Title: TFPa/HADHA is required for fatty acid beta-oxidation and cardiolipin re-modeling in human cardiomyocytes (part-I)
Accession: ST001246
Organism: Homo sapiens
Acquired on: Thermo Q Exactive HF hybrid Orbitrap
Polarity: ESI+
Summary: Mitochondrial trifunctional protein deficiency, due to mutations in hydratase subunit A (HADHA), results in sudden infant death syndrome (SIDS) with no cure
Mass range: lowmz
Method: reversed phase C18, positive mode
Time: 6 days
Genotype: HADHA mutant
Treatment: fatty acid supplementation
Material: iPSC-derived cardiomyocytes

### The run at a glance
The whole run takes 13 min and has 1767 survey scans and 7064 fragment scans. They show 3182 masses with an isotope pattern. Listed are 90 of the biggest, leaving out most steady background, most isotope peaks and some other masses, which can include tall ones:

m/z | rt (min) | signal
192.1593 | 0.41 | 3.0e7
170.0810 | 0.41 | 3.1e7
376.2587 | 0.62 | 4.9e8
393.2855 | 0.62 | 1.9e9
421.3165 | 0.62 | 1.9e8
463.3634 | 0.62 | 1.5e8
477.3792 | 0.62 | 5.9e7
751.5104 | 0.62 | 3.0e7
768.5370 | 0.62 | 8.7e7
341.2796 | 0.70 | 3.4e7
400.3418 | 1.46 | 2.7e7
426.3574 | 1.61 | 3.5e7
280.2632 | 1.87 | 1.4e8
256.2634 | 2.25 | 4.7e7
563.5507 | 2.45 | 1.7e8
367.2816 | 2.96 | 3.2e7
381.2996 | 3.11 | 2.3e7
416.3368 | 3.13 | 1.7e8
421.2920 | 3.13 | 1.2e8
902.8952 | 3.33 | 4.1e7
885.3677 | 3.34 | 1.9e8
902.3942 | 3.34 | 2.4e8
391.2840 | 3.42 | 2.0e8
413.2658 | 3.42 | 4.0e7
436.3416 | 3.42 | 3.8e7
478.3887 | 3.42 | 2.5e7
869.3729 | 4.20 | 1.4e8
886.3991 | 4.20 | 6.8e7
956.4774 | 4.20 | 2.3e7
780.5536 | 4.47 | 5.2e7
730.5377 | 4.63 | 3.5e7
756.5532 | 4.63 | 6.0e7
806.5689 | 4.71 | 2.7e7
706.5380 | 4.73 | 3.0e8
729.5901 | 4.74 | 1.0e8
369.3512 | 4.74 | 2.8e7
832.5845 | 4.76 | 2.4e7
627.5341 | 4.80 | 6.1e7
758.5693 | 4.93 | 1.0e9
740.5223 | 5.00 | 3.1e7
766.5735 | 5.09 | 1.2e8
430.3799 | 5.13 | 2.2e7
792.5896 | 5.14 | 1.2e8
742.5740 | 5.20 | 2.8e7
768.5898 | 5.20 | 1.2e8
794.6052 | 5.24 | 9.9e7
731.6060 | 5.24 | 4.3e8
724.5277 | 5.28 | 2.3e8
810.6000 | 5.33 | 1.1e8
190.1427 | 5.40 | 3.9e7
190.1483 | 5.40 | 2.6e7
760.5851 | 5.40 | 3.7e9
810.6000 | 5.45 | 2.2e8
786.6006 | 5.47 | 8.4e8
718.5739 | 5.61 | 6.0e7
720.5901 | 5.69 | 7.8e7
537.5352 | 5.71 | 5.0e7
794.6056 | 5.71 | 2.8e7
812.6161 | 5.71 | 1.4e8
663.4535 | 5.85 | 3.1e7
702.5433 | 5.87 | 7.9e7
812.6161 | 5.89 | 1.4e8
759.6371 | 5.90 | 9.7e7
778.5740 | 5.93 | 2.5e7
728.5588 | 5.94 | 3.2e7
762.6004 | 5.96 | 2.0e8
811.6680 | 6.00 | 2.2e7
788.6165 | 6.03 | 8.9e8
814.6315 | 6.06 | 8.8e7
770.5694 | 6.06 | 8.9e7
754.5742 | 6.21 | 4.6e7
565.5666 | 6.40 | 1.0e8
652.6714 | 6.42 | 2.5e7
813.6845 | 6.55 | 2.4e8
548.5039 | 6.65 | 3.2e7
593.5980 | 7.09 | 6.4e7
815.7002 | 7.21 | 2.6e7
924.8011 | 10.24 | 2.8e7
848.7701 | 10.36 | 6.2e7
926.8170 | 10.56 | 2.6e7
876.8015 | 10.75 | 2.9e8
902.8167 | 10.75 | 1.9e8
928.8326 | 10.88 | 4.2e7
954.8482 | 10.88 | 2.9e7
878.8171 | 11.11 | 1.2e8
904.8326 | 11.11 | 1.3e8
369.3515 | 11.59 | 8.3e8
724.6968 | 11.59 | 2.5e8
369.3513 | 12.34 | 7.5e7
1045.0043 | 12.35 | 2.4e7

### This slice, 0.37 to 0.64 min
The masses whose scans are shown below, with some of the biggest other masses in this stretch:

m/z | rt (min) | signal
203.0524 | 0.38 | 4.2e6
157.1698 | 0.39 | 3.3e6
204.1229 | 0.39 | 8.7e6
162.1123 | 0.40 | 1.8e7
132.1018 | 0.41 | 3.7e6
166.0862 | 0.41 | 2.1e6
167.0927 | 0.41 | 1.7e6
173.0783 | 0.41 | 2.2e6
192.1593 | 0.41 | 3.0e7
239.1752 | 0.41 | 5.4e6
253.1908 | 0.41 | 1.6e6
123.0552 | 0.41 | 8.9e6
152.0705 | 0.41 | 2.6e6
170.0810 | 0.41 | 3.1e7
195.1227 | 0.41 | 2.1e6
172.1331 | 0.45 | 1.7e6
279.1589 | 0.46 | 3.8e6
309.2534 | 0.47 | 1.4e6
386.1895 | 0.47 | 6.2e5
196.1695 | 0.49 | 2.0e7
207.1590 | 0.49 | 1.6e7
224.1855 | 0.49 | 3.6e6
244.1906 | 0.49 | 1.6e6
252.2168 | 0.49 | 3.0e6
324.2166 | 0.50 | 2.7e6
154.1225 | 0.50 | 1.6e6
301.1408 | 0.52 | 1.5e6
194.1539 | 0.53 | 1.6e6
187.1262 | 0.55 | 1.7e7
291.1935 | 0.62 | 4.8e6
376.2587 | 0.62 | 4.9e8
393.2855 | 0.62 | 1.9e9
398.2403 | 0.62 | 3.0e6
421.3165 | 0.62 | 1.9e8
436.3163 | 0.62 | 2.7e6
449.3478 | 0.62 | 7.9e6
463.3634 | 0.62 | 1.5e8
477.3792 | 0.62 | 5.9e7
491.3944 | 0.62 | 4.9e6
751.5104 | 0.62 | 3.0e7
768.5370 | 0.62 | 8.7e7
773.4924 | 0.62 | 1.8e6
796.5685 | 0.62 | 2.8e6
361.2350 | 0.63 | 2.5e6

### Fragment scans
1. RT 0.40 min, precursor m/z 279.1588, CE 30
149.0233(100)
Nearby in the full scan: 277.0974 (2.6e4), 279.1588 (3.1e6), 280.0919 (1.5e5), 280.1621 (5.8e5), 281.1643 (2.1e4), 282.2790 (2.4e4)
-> Ion C16H23O4+, likely [M+H]+ of C16H22O4; structure open. Class: Benzene and substituted derivatives.
Chance of each structure for C16H22O4 [M+H]+: Dibutyl phthalate, CCCCOC(=O)c1ccccc1C(=O)OCCCC, p=0.38; Diisobutyl phthalate, CC(C)COC(=O)c1ccccc1C(=O)OCC(C)C, p=0.12; Octyl hydrogen phthalate, CCCCCCCCOC(=O)c1ccccc1C(=O)O, p=0.09; MEHP, CCCCC(CC)COC(=O)c1ccccc1C(=O)O, p=0.05; something else, p=0.36
Peak assignments: 149.0233: C8H5O3+

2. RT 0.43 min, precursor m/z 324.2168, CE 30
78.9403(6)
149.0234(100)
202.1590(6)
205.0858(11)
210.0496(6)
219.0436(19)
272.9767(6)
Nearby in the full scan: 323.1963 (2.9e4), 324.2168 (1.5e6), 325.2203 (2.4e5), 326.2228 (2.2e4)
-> Likely Dipentyl phthalate, CCCCCOC(=O)c1ccccc1C(=O)OCCCCC or a close isomer (C18H26O4, [M+NH4]+). Class: Benzene and substituted derivatives.
Peak assignments: 202.1590: C14H20N+; 149.0234: C8H5O3+

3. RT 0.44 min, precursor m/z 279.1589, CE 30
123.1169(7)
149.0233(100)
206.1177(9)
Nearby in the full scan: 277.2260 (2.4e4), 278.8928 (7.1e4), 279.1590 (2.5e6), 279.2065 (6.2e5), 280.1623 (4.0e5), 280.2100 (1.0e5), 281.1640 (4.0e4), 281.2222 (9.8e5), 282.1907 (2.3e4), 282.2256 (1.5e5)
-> [M+H]+ of C16H22O4; a weak lead is Dibutyl phthalate, CCCCOC(=O)c1ccccc1C(=O)OCCCC or something close to it.
Peak assignments: 149.0233: C8H5O3+; 123.1169: C9H15+

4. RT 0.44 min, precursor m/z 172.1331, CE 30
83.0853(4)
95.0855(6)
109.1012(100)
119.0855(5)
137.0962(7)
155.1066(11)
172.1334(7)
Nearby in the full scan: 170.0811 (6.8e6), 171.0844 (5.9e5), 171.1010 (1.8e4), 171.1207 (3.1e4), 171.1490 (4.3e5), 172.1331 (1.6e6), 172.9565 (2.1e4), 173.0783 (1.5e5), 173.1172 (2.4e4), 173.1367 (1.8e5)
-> Ion C9H18NO2+, likely [M+NH4]+ of C9H14O2; structure open.
Peak assignments: 172.1334: precursor; 155.1066: C9H15O2+ loss of NH3; 137.0962: C9H13O+ loss of H2O + NH3; 119.0855: C9H11+ loss of 2 H2O + NH3; 109.1012: C8H13+ loss of CH5NO2; 95.0855: C7H11+ loss of C2H7NO2; 83.0853: C6H11+ loss of C3H7NO2

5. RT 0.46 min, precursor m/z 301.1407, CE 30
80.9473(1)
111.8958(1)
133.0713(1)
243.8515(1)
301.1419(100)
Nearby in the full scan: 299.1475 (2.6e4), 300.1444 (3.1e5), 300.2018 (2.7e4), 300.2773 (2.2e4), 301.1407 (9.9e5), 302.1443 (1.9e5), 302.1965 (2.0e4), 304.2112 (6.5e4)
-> The ion is C16H22NaO4+. This ion alone may not settle the call.

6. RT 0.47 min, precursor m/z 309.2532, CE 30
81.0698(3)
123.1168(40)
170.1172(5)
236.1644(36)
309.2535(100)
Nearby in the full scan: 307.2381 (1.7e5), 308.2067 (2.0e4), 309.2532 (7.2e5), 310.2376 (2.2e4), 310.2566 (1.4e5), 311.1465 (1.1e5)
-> The ion is C18H33N2O2+.
Peak assignments: 309.2535: precursor; 236.1644: C14H22NO2+ loss of C4H11N; 170.1172: C9H16NO2+; 123.1168: C9H15+; 81.0698: C6H9+

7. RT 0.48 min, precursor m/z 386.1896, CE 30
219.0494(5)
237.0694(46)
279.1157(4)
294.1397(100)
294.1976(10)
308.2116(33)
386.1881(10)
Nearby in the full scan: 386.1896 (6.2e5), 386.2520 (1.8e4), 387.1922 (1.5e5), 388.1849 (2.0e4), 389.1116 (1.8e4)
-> Formula C21H27N3O2S ([M+H]+), rings plus double bonds: 10. No structure assigned.
Peak assignments: 386.1881: precursor; 308.2116: C20H26N3+ loss of CH2O2S; 294.1397: C15H22N2O2S+•; 279.1157: C14H19N2O2S+; 237.0694: C11H13N2O2S+

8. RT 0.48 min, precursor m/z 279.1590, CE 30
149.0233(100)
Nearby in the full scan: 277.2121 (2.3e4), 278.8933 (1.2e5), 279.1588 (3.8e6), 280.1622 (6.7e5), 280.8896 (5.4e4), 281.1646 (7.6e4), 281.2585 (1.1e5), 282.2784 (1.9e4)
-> Ion C16H23O4+, likely [M+H]+ of C16H22O4; structure open. Class: Benzene and substituted derivatives.
Chance of each structure for C16H22O4 [M+H]+: Dibutyl phthalate, CCCCOC(=O)c1ccccc1C(=O)OCCCC, p=0.38; Octyl hydrogen phthalate, CCCCCCCCOC(=O)c1ccccc1C(=O)O, p=0.04; Diisobutyl phthalate, CC(C)COC(=O)c1ccccc1C(=O)OCC(C)C, p=0.04; something else, p=0.54
Peak assignments: 149.0233: C8H5O3+

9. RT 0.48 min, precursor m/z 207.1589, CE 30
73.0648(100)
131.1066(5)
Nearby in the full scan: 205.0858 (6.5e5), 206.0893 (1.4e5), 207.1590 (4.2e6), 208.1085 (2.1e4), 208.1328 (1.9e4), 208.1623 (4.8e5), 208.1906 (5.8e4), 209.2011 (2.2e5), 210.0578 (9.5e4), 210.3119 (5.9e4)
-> Ion C10H23O4+, likely [M+H]+ of C10H22O4; structure open.
Chance of each structure for C10H22O4 [M+H]+: COCC(C)OCC(C)OCC(C)O, p=0.44; 2-[2-(2-methoxypropoxy)propoxy]propan-1-ol, COC(C)COC(C)COC(C)CO, p=0.04; something else, p=0.52
Peak assignments: 131.1066: C7H15O2+ loss of C3H8O2; 73.0648: C4H9O+

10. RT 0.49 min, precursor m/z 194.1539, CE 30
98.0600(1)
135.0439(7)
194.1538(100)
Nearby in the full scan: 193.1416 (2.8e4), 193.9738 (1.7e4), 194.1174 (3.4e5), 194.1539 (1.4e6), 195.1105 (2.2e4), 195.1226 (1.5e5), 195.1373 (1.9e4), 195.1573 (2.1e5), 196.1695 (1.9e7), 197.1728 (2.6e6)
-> The ion is C12H20NO+. This ion alone may not settle the call.

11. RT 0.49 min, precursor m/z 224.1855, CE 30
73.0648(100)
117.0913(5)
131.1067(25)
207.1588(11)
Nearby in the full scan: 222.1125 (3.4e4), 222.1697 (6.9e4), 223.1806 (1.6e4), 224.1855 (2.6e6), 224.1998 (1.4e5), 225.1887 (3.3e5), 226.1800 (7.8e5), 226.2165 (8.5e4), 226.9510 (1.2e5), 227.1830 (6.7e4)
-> Elutes with scan 9, and together they fit one molecule, C10H22O4, as [M+H]+ there and [M+NH4]+ here. The ion is then C10H26NO4+.
Chance of each structure for C10H22O4 [M+NH4]+: COCC(C)OCC(C)OCC(C)O, p=0.25; something else, p=0.75
Peak assignments: 207.1588: C10H23O4+ loss of NH3; 131.1067: C7H15O2+; 117.0913: C6H13O2+; 73.0648: C4H9O+

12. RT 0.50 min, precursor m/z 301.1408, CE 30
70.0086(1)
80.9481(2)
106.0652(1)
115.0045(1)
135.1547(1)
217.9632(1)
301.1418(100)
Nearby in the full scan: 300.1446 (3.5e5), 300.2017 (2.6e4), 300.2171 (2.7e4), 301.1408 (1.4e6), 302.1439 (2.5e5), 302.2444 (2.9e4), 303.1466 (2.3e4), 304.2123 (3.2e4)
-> The ion is C16H22NaO4+. This ion alone may not settle the call.

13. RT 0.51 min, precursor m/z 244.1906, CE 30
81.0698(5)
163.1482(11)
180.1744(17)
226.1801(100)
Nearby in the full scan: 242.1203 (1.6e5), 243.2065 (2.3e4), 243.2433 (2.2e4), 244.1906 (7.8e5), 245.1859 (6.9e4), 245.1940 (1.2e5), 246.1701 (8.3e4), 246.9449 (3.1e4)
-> Ion C13H26NO3+, likely [M+H]+ of C13H25NO3; structure open. Class: Fatty Acyls.
Chance of each structure for C13H25NO3 [M+H]+: 13-amino-13-oxotridecanoic acid, NC(=O)CCCCCCCCCCCC(=O)O (in silico), p=0.21; something else, p=0.79
Peak assignments: 226.1801: C13H24NO2+ loss of H2O; 180.1744: C12H22N+ loss of CH2O2 + H2O; 163.1482: C12H19+; 81.0698: C6H9+

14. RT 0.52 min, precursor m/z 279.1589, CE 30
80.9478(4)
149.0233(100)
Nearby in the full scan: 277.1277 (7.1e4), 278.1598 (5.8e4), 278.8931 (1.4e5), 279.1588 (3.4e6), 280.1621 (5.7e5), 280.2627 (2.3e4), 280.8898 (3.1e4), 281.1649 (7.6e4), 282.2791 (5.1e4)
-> Ion C16H23O4+, likely [M+H]+ of C16H22O4; structure open. Class: Benzene and substituted derivatives.
Chance of each structure for C16H22O4 [M+H]+: Dibutyl phthalate, CCCCOC(=O)c1ccccc1C(=O)OCCCC, p=0.44; Diisobutyl phthalate, CC(C)COC(=O)c1ccccc1C(=O)OCC(C)C, p=0.05; Octyl hydrogen phthalate, CCCCCCCCOC(=O)c1ccccc1C(=O)O, p=0.04; something else, p=0.47
Peak assignments: 149.0233: C8H5O3+

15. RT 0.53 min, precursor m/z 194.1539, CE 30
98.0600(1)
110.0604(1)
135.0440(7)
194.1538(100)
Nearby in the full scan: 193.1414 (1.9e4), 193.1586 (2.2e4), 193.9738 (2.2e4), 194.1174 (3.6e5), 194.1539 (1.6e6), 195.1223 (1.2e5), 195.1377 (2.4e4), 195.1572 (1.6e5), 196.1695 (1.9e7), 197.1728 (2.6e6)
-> Best ion formula, uncertain: C12H20NO+.

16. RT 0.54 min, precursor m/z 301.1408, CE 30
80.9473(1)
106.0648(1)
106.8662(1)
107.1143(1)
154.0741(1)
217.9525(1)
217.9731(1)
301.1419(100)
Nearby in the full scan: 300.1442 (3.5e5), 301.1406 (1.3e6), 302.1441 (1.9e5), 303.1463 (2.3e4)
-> The ion is C16H22NaO4+. This ion alone may not settle the call.

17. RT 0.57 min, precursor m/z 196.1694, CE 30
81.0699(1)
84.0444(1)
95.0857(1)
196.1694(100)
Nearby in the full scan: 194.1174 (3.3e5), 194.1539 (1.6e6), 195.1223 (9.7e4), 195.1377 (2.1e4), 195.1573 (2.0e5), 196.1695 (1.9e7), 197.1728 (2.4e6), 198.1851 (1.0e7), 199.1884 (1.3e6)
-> The ion is C12H22NO+.
Peak assignments: 196.1694: precursor; 95.0857: C7H11+; 84.0444: C4H6NO+; 81.0699: C6H9+

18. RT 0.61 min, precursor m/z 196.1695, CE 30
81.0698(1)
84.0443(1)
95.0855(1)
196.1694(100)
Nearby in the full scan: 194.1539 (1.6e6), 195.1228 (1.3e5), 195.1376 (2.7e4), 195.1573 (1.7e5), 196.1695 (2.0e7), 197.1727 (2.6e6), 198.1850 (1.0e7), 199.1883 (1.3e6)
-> The ion is C12H22NO+.
Peak assignments: 196.1694: precursor; 95.0855: C7H11+; 84.0443: C4H6NO+; 81.0698: C6H9+

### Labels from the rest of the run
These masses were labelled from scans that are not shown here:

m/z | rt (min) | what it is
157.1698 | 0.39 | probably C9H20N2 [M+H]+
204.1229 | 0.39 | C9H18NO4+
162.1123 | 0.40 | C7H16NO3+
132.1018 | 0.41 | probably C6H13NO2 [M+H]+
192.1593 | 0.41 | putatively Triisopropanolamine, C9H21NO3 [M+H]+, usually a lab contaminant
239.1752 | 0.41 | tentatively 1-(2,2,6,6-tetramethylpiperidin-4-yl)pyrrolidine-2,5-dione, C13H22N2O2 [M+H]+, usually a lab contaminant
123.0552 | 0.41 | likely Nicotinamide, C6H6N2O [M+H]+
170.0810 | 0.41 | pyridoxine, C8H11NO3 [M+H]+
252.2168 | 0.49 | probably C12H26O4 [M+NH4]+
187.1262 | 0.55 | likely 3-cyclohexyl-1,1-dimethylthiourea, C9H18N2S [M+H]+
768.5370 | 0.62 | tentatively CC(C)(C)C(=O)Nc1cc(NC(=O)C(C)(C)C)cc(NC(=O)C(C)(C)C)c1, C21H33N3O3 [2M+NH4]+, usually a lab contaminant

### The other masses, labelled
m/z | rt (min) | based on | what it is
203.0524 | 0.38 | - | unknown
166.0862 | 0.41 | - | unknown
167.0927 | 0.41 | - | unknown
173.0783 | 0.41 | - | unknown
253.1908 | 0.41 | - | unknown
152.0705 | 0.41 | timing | probably [M+H-H2O]+ of the molecule that gives 170.0810 (pyridoxine)
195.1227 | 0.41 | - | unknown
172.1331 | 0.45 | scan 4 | probably C9H14O2 [M+NH4]+
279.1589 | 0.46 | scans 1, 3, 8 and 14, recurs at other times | tentatively Dibutyl phthalate or an isomer, C16H22O4 [M+H]+, usually a lab contaminant (perhaps background, or a peak's tail)
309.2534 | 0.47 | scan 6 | C18H33N2O2+
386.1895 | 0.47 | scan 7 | probably C21H27N3O2S [M+H]+
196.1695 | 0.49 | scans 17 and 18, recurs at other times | C12H22NO+ (perhaps background, or a peak's tail)
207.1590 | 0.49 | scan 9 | probably C10H22O4 [M+H]+
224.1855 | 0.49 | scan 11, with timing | probably [M+NH4]+ of the molecule that gives 207.1590 (C10H22O4)
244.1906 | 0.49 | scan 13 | probably C13H25NO3 [M+H]+
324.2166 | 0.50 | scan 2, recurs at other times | likely Dipentyl phthalate or an isomer, C18H26O4 [M+NH4]+, usually a lab contaminant (perhaps background, or a peak's tail)
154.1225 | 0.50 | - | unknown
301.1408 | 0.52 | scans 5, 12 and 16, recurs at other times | probably C16H22NaO4+ (perhaps background, or a peak's tail)
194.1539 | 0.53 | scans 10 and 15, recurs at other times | probably C12H20NO+ (perhaps background, or a peak's tail)
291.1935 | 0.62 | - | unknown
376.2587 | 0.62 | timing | probably [M+H]+ of the molecule that gives 768.5370 (C21H33N3O3), usually a lab contaminant
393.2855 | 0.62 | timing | probably [M+NH4]+ of the molecule that gives 768.5370 (C21H33N3O3), usually a lab contaminant
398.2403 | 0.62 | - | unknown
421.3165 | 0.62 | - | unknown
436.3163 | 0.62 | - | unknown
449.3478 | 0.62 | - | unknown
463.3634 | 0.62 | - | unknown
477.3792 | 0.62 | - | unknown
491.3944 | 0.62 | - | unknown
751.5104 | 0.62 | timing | probably [2M+H]+ of the molecule that gives 768.5370 (C21H33N3O3), usually a lab contaminant
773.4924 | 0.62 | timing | probably [2M+Na]+ of the molecule that gives 768.5370 (C21H33N3O3), usually a lab contaminant
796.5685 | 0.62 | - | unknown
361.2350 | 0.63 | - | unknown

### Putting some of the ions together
- At 0.41 min, 2 masses probably come from one molecule, pyridoxine (C8H11NO3): 170.0810 [M+H]+ and 152.0705 [M+H-H2O]+.
- At 0.49 min, 2 masses probably come from one molecule, C10H22O4: 207.1590 [M+H]+ and 224.1855 [M+NH4]+.
- At 0.62 min, 5 masses probably come from one molecule, tentatively CC(C)(C)C(=O)Nc1cc(NC(=O)C(C)(C)C)cc(NC(=O)C(C)(C)C)c1 (C21H33N3O3), usually a lab contaminant: 768.5370 [2M+NH4]+, 376.2587 [M+H]+, 393.2855 [M+NH4]+, 751.5104 [2M+H]+ and 773.4924 [2M+Na]+.